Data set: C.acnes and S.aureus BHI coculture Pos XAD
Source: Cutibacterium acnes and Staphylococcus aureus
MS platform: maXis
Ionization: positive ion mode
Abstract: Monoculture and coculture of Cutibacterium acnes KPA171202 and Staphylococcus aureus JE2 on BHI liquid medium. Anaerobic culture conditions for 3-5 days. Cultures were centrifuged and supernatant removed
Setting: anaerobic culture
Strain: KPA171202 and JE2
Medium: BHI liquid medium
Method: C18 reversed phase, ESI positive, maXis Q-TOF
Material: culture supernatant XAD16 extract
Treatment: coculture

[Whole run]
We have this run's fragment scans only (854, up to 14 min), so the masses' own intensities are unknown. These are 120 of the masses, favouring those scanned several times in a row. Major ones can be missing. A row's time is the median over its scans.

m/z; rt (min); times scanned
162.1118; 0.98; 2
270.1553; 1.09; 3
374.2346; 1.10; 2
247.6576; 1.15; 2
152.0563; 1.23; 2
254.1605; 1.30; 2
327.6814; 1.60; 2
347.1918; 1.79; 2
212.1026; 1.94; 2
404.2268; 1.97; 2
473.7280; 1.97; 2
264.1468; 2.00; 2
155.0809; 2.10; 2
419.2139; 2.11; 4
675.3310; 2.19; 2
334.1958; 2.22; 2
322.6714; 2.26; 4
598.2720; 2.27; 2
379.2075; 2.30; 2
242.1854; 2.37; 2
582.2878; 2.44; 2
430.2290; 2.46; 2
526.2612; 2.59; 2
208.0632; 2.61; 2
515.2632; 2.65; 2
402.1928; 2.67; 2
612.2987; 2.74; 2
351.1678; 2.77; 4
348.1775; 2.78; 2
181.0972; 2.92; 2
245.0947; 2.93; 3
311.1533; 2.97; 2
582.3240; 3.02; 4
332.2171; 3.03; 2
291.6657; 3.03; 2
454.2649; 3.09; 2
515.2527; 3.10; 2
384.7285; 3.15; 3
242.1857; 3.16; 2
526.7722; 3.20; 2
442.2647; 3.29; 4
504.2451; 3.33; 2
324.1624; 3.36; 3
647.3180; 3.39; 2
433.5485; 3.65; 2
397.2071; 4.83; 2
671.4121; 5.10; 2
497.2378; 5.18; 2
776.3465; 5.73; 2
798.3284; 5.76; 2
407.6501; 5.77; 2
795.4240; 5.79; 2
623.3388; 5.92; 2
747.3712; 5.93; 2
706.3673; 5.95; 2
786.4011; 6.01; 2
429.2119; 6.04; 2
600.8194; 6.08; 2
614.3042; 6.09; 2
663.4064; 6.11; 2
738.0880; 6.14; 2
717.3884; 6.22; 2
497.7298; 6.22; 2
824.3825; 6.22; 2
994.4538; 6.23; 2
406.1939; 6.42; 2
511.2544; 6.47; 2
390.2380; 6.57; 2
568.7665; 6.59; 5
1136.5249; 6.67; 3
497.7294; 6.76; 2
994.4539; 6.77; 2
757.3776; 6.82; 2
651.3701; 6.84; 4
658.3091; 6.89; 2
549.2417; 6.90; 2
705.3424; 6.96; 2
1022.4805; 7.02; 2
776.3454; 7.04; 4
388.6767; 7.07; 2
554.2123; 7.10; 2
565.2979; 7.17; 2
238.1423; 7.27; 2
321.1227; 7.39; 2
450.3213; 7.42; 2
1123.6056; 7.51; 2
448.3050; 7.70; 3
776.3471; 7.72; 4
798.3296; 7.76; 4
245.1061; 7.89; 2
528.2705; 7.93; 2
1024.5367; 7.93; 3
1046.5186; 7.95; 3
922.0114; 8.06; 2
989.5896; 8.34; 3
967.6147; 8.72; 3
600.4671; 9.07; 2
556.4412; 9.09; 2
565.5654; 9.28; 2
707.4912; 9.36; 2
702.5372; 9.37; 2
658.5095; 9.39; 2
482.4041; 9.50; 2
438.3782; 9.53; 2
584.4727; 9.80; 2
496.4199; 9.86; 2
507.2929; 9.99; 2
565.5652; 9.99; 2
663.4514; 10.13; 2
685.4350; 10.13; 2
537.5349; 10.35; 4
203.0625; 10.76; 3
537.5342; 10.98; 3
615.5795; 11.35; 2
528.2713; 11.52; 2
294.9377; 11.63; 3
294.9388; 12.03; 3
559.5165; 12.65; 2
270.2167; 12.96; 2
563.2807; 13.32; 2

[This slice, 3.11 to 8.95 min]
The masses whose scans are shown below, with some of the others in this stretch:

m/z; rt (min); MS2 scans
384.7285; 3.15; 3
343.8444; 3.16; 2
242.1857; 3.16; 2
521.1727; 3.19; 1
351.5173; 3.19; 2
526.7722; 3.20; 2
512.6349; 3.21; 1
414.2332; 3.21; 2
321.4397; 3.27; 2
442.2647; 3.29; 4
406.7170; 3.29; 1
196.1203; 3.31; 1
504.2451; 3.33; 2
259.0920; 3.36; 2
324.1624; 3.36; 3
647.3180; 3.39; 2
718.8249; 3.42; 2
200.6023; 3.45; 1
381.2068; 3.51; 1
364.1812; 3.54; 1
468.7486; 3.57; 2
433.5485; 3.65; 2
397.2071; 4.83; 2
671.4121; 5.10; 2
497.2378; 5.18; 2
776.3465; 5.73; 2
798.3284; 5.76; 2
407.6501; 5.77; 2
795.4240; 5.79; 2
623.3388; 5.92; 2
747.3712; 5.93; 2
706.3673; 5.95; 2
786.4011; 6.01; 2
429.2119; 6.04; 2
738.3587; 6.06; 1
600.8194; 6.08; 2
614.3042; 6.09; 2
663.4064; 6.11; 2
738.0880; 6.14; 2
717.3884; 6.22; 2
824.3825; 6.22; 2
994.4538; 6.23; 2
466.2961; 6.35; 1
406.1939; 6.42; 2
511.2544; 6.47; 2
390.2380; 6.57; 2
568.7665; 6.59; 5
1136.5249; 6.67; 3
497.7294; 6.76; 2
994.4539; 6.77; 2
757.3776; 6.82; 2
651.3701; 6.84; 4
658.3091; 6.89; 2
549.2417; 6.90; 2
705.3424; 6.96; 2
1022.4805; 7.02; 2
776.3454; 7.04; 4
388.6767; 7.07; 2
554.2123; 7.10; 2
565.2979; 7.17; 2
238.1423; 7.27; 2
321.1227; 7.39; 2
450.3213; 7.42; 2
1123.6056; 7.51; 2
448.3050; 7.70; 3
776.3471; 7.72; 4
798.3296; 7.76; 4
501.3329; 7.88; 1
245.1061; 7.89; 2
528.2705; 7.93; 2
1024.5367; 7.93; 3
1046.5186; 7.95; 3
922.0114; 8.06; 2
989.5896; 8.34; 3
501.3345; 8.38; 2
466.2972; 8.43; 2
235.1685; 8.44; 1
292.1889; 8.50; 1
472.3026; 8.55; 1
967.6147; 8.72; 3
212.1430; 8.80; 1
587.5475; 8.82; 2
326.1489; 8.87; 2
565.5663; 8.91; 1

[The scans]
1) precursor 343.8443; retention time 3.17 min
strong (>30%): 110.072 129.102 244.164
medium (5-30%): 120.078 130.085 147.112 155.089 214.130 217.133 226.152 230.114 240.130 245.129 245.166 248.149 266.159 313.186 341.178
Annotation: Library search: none. No confident formula. By mass alone: 129.102 C6H13N2O+.

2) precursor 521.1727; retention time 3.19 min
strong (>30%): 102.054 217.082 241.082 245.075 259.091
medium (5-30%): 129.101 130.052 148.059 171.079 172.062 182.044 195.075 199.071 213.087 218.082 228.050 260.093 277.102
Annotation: C19H29N4O13+; most likely C19H28N4O13 as [M+H]+. No structure assigned. Estimated probability 0.83.
Structure candidates for C19H28N4O13 [M+H]+, most likely first: NC(CC(=O)O)C(=O)NC(CCC(=O)O)C(=O)NC(CCC(=O)O)C(=O)NC(CCC(=O)O)C(=O)O (in silico), p=9%; NC(CC(=O)O)C(=O)NC(CCC(=O)O)C(=O)NC(CCC(=O)NC(CCC(=O)O)C(=O)O)C(=O)O (in silico), p=3%; not listed, p=88%
Assigned peaks: 277.102: C10H17N2O7+; 259.091: C10H15N2O6+; 245.075: C9H13N2O6+; 241.082: C10H13N2O5+; 228.050: C9H10NO6+; 217.082: C8H13N2O5+; 213.087: C9H13N2O4+; 199.071: C8H11N2O4+; 195.075: C9H11N2O3+; 182.044: C8H8NO4+; 172.062: C10H8N2O+•; 171.079: C12H11O+; 148.059: C5H10NO4+; 130.052: C8H6N2+•; 102.054: C4H8NO2+

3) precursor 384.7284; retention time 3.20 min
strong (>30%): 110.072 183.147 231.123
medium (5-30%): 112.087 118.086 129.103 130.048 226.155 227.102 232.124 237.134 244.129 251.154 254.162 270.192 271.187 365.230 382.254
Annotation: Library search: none. No confident formula. By mass alone: 129.103 C6H13N2O+, 118.086 C5H12NO2+.

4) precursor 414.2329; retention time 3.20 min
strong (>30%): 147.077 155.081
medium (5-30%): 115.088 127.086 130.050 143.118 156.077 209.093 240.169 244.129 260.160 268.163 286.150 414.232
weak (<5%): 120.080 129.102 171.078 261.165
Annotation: Tentatively CC(C)CC(NC(=O)CNC(=O)C1CCCN1)C(=O)NC(CCC(N)=O)C(=O)O or a related isomer (C18H31N5O6, [M+H]+). Estimated probability 0.50. Class: Polypeptides.
Structure candidates for C18H31N5O6 [M+H]+, most likely first: CC(C)CC(NC(=O)CNC(=O)C1CCCN1)C(=O)NC(CCC(N)=O)C(=O)O, p=19%; CCC(C)C(NC(=O)CNC(=O)C1CCCN1)C(=O)NC(CCC(N)=O)C(=O)O (in silico), p=5%; not listed, p=76%
Assigned peaks: 414.232: precursor; 286.150: C11H20N5O4+ (loss of C7H12O2); 268.163: C13H22N3O3+ (loss of C5H10N2O3); 260.160: C11H22N3O4+ (loss of C7H10N2O2); 244.129: C10H18N3O4+ (loss of C8H14N2O2); 240.169: C12H22N3O2+ (loss of C6H10N2O4); 156.077: C6H10N3O2+; 155.081: C7H11N2O2+; 147.077: C5H11N2O3+; 143.118: C7H15N2O+; 130.050: C5H8NO3+; 129.102: C6H13N2O+; 127.086: C6H11N2O+; 120.080: C8H10N+

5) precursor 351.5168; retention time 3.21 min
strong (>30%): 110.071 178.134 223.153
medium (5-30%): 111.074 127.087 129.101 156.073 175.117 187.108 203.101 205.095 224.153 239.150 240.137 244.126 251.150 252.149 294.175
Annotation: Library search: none. No confident formula. By mass alone: 127.087 C6H11N2O+, 110.071 C5H8N3+.

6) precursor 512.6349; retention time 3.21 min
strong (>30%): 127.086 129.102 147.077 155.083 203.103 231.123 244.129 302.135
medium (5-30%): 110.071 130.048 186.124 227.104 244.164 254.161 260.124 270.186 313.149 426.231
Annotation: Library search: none. No confident formula. By mass alone: 129.102 C6H13N2O+, 127.086 C6H11N2O+, 110.071 C5H8N3+.

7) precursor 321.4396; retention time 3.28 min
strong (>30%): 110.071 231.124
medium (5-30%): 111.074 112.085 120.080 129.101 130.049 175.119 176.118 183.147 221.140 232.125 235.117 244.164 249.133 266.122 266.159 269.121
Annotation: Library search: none. No confident formula. By mass alone: 120.080 C8H10N+.

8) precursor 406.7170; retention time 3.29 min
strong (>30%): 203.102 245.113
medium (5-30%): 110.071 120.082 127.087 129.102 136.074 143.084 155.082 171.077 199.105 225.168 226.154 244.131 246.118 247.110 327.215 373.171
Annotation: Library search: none. No confident formula. By mass alone: 129.102 C6H13N2O+, 127.087 C6H11N2O+, 110.071 C5H8N3+.

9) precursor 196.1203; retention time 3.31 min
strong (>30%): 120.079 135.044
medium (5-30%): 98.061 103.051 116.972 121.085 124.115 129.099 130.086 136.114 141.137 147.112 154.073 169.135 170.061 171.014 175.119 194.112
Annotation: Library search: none. No confident formula. Neutral losses: C3H6 to 154.073. By mass alone: 130.086 C6H12NO2+.

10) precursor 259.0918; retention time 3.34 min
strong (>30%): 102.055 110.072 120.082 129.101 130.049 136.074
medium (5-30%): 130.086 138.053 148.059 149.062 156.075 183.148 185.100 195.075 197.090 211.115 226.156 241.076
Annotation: The ion is C10H15N2O6+.

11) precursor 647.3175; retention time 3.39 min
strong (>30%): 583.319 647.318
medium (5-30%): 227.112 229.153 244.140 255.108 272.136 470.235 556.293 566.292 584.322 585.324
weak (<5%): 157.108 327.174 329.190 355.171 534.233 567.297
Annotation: Ion formula probably C26H47N8O9S+. Estimated probability 0.87.
Assigned peaks: 647.318: precursor; 556.293: C25H42N5O9+ (loss of CH5N3S); 244.140: C9H18N5O3+; 229.153: C11H21N2O3+

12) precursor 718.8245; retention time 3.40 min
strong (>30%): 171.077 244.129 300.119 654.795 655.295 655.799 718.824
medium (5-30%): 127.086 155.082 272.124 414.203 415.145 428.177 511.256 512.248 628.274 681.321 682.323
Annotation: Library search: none. No confident formula.

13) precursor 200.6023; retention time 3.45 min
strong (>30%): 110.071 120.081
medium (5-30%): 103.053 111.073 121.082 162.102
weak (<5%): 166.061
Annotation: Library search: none. No confident formula.

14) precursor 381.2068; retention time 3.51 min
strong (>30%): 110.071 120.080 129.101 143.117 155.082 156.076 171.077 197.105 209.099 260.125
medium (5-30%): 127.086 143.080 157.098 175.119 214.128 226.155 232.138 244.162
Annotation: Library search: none. No confident formula. By mass alone: 156.076 C6H10N3O2+, 143.117 C7H15N2O+, 143.080 C6H11N2O2+, 127.086 C6H11N2O+, 120.080 C8H10N+.

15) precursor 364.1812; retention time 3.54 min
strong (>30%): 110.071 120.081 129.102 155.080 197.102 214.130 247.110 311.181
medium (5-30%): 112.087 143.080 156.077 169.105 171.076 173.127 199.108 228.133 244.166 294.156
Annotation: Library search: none. No confident formula. By mass alone: 129.102 C6H13N2O+, 120.081 C8H10N+, 110.071 C5H8N3+.

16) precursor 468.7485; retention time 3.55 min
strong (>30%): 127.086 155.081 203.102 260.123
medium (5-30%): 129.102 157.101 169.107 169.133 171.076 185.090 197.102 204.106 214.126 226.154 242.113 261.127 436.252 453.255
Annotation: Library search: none. No confident formula. By mass alone: 169.133 C9H17N2O+, 169.107 C7H13N4O+, 157.101 C12H13+, 129.102 C6H13N2O+.

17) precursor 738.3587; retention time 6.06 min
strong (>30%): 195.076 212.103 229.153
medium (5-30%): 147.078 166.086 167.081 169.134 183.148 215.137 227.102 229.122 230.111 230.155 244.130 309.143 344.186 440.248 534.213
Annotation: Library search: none. No confident formula. By mass alone: 169.134 C9H17N2O+.

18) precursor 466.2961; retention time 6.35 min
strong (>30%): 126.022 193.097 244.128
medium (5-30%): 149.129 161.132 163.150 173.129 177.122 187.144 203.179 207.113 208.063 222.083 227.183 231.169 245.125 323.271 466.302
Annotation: The ion is C26H44NO4S+. Much of the strong signal is not assigned to this ion.

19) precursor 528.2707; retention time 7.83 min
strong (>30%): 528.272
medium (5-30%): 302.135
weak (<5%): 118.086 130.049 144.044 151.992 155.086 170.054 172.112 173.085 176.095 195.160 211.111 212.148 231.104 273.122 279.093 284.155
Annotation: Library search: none. No confident formula. By mass alone: 172.112 C12H14N+, 155.086 C12H11+, 130.049 C5H8NO3+, 118.086 C5H12NO2+.

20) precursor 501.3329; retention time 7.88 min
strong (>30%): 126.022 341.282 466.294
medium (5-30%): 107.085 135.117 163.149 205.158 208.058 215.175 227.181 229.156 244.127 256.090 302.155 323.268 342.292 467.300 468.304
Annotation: [M+NH4]+ of C26H45NO5S; probably Taurolithocholic acid, CC(CCC(=O)NCCS(=O)(=O)O)C1CCC2C3CCC4CC(O)CCC4(C)C3CCC12C or a near isomer. Estimated probability 0.89. Class: Steroids and steroid derivatives.
Structure candidates for C26H45NO5S [M+NH4]+, most likely first: Taurolithocholic acid, CC(CCC(=O)NCCS(=O)(=O)O)C1CCC2C3CCC4CC(O)CCC4(C)C3CCC12C, p=20%; CC(CCC(=O)NCCS(=O)(=O)O)C1CCC2C3CCC4CC(O)CCC4(C)C3CC(C)C12, p=3%; not listed, p=77%
Assigned peaks: 466.294: C26H44NO4S+ (loss of H2O + NH3); 341.282: C24H37O+; 323.268: C19H35N2O2+ (loss of C7H14O3S); 256.090: C16H16OS+•; 244.127: C16H20S+•; 227.181: C14H27S+; 215.175: C11H23N2O2+; 205.158: C14H21O+; 135.117: C10H15+; 126.022: C2H8NO3S+; 107.085: C8H11+

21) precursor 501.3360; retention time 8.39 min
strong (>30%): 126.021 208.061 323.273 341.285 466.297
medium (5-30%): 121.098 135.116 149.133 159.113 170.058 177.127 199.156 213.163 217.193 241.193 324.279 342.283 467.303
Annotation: Tentatively Taurolithocholic acid, CC(CCC(=O)NCCS(=O)(=O)O)C1CCC2C3CCC4CC(O)CCC4(C)C3CCC12C or a related isomer (C26H45NO5S, [M+NH4]+). Estimated probability 0.63.
Assigned peaks: 466.297: C26H44NO4S+ (loss of H2O + NH3); 342.283: C20H40NOS+ (loss of C6H9NO4); 341.285: C21H41OS+ (loss of C5H8N2O4); 323.273: C24H35+; 213.163: C16H21+; 177.127: C12H17O+; 159.113: C7H15N2O2+; 135.116: C10H15+; 121.098: C4H13N2O2+

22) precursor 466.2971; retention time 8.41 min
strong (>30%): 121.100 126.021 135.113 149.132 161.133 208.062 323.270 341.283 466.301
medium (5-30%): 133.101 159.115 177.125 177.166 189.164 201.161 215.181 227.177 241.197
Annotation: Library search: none. No confident formula. By mass alone: 149.132 C11H17+, 133.101 C10H13+, 121.100 C9H13+.

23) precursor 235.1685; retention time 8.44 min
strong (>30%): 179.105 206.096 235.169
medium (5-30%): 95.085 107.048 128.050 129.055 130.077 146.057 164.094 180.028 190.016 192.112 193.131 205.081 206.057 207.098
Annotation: Ion formula probably C15H23O2+.

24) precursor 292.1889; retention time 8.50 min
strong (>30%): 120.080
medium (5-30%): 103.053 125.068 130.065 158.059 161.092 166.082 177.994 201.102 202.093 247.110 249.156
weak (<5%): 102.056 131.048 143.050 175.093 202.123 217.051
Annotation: C17H26NO3+; most likely C17H25NO3 as [M+H]+. No structure assigned. Estimated probability 0.93. Class: Carboxylic acids and derivatives. A better scan would help confirm this.
Structure candidates for C17H25NO3 [M+H]+, most likely first: Phe-C8:0, CCCCCCCC(=O)NC(Cc1ccccc1)C(=O)O, p=10%; not listed, p=90%
Assigned peaks: 202.123: C13H16NO+ (loss of C4H10O2); 158.059: C10H8NO+; 131.048: C9H7O+ (loss of C8H19NO2); 130.065: C9H8N+ (loss of C8H18O3); 120.080: C8H10N+ (loss of C9H16O3)

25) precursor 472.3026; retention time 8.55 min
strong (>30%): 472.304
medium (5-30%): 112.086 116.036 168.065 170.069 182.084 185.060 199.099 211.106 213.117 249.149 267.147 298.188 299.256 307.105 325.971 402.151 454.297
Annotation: Ion formula probably C26H43NNaO5+. A better scan would help confirm this.

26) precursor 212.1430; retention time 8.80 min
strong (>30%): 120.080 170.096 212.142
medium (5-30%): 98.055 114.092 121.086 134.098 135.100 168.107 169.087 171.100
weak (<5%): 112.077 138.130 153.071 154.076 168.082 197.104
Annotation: Tentatively N-phenyl-4-propan-2-ylaniline, CC(C)c1ccc(Nc2ccccc2)cc1 (C15H17N, [M+H]+). Estimated probability 0.51. Class: Benzene and substituted derivatives. A better scan would help confirm this.
Structure candidates for C15H17N [M+H]+, most likely first: N-phenyl-4-propan-2-ylaniline, CC(C)c1ccc(Nc2ccccc2)cc1, p=51%; not listed, p=49%
Assigned peaks: 212.142: precursor; 170.096: C12H12N+ (loss of C3H6); 120.080: C8H10N+ (loss of C7H8)

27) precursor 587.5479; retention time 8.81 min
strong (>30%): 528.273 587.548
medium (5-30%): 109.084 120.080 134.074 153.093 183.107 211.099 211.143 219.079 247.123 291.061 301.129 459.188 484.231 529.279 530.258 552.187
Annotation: Ion formula probably C36H72N2NaO2+. This ion alone may not settle the call.

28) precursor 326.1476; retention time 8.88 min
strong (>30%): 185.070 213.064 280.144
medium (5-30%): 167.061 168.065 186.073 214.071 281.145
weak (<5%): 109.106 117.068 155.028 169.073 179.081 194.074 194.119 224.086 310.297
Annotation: Tentatively CC(C)CC(NC(=O)c1cc2c(cn1)[nH]c1ccccc12)C(=O)O or a related isomer (C18H19N3O3, [M+H]+). Estimated probability 0.51. Class: Carboxylic acids and derivatives.
Assigned peaks: 280.144: C17H18N3O+ (loss of CH2O2); 213.064: C12H9N2O2+ (loss of C6H11NO); 185.070: C11H9N2O+ (loss of C7H11NO2); 179.081: C9H11N2O2+ (loss of C9H9NO)

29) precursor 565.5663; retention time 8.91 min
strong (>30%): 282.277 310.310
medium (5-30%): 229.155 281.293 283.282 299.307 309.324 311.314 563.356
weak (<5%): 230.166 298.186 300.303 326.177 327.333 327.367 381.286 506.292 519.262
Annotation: [M+H]+ of C36H72N2O2; probably N-[2-(hexadecanoylamino)ethyl]octadecanamide, CCCCCCCCCCCCCCCCCC(=O)NCCNC(=O)CCCCCCCCCCCCCCC or a near isomer. Estimated probability 0.74. Class: Fatty Acyls. A better scan would help confirm this.
Assigned peaks: 310.310: C20H40NO+; 309.324: C20H41N2+; 282.277: C18H36NO+; 281.293: C18H37N2+

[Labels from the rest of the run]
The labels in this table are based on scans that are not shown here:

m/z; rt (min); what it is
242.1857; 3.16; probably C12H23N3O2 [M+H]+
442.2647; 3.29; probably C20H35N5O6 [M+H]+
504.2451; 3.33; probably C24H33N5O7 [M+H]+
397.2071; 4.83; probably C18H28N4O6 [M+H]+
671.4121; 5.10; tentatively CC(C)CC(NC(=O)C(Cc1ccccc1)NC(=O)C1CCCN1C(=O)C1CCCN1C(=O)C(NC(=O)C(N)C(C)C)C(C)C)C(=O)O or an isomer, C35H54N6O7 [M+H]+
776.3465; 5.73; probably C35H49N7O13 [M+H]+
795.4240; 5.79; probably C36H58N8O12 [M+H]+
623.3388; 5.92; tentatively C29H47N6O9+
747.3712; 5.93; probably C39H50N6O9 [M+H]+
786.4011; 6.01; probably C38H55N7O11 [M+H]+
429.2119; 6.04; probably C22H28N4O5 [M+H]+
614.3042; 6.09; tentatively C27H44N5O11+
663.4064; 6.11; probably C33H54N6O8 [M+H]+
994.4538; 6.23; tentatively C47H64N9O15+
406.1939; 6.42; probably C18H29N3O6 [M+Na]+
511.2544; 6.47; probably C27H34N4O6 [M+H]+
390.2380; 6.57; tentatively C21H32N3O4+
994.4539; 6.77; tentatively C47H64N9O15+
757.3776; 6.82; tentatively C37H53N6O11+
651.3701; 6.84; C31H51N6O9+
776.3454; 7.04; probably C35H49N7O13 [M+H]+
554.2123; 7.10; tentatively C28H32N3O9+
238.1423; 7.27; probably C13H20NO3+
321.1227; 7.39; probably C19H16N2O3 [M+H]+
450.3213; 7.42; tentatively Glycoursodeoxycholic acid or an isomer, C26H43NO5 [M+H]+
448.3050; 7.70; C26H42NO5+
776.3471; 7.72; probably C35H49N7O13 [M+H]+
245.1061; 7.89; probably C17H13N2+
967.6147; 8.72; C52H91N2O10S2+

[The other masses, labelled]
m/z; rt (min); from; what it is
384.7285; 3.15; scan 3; unknown
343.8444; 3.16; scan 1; unknown
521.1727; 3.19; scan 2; probably C19H28N4O13 [M+H]+
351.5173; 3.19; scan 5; unknown
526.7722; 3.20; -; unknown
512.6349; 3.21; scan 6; unknown
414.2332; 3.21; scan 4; tentatively CC(C)CC(NC(=O)CNC(=O)C1CCCN1)C(=O)NC(CCC(N)=O)C(=O)O or an isomer, C18H31N5O6 [M+H]+
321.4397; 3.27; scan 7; unknown
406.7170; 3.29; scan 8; unknown
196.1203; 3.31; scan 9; unknown
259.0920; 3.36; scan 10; probably C10H15N2O6+
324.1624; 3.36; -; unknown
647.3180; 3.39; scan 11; tentatively C26H47N8O9S+
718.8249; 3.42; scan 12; unknown
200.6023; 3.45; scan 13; unknown
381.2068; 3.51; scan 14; unknown
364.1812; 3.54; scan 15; unknown
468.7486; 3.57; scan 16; unknown
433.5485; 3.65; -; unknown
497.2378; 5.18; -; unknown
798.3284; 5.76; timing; probably [M+Na]+ of the molecule that gives 776.3465 (C35H49N7O13)
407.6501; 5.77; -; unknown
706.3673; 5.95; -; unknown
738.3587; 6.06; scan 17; unknown
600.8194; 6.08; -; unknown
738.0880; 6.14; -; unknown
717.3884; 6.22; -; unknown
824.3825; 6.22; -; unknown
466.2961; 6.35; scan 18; probably C26H44NO4S+ (the spectrum may be mixed)
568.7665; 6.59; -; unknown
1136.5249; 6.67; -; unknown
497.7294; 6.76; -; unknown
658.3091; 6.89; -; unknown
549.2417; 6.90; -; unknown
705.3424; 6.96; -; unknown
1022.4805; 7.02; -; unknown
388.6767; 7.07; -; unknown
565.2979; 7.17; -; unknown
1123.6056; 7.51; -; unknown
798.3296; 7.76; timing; probably [M+Na]+ of the molecule that gives 776.3471 (C35H49N7O13)
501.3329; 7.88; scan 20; likely Taurolithocholic acid or an isomer, C26H45NO5S [M+NH4]+
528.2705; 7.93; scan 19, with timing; probably [M+2Na-H]+ of the molecule that gives 501.3329 (likely Taurolithocholic acid or an isomer)
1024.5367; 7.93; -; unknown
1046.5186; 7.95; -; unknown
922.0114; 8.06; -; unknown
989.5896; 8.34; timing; probably [2M+Na]+ of the molecule that gives 501.3345 (tentatively Taurolithocholic acid or an isomer)
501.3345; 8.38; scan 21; tentatively Taurolithocholic acid or an isomer, C26H45NO5S [M+NH4]+
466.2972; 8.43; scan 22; unknown
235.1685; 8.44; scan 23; tentatively C15H23O2+
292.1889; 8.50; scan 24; probably C17H25NO3 [M+H]+
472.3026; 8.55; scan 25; tentatively C26H43NNaO5+
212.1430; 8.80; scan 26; tentatively N-phenyl-4-propan-2-ylaniline, C15H17N [M+H]+, usually a lab contaminant
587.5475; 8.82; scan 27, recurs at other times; tentatively C36H72N2NaO2+ (perhaps background, or a peak's tail)
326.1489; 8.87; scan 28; tentatively CC(C)CC(NC(=O)c1cc2c(cn1)[nH]c1ccccc12)C(=O)O or an isomer, C18H19N3O3 [M+H]+
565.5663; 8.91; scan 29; likely N-[2-(hexadecanoylamino)ethyl]octadecanamide or an isomer, C36H72N2O2 [M+H]+, usually a lab contaminant

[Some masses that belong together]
- At 5.73 min, 2 masses probably come from one molecule, C35H49N7O13: 776.3465 [M+H]+ and 798.3284 [M+Na]+.
- At 7.72 min, 2 masses probably come from one molecule, C35H49N7O13: 776.3471 [M+H]+ and 798.3296 [M+Na]+.
- At 7.88 min, 2 masses probably come from one molecule, likely Taurolithocholic acid or an isomer (C26H45NO5S): 501.3329 [M+NH4]+ and 528.2705 [M+2Na-H]+.
- At 8.38 min, 2 masses probably come from one molecule, tentatively Taurolithocholic acid or an isomer (C26H45NO5S): 501.3345 [M+NH4]+ and 989.5896 [2M+Na]+.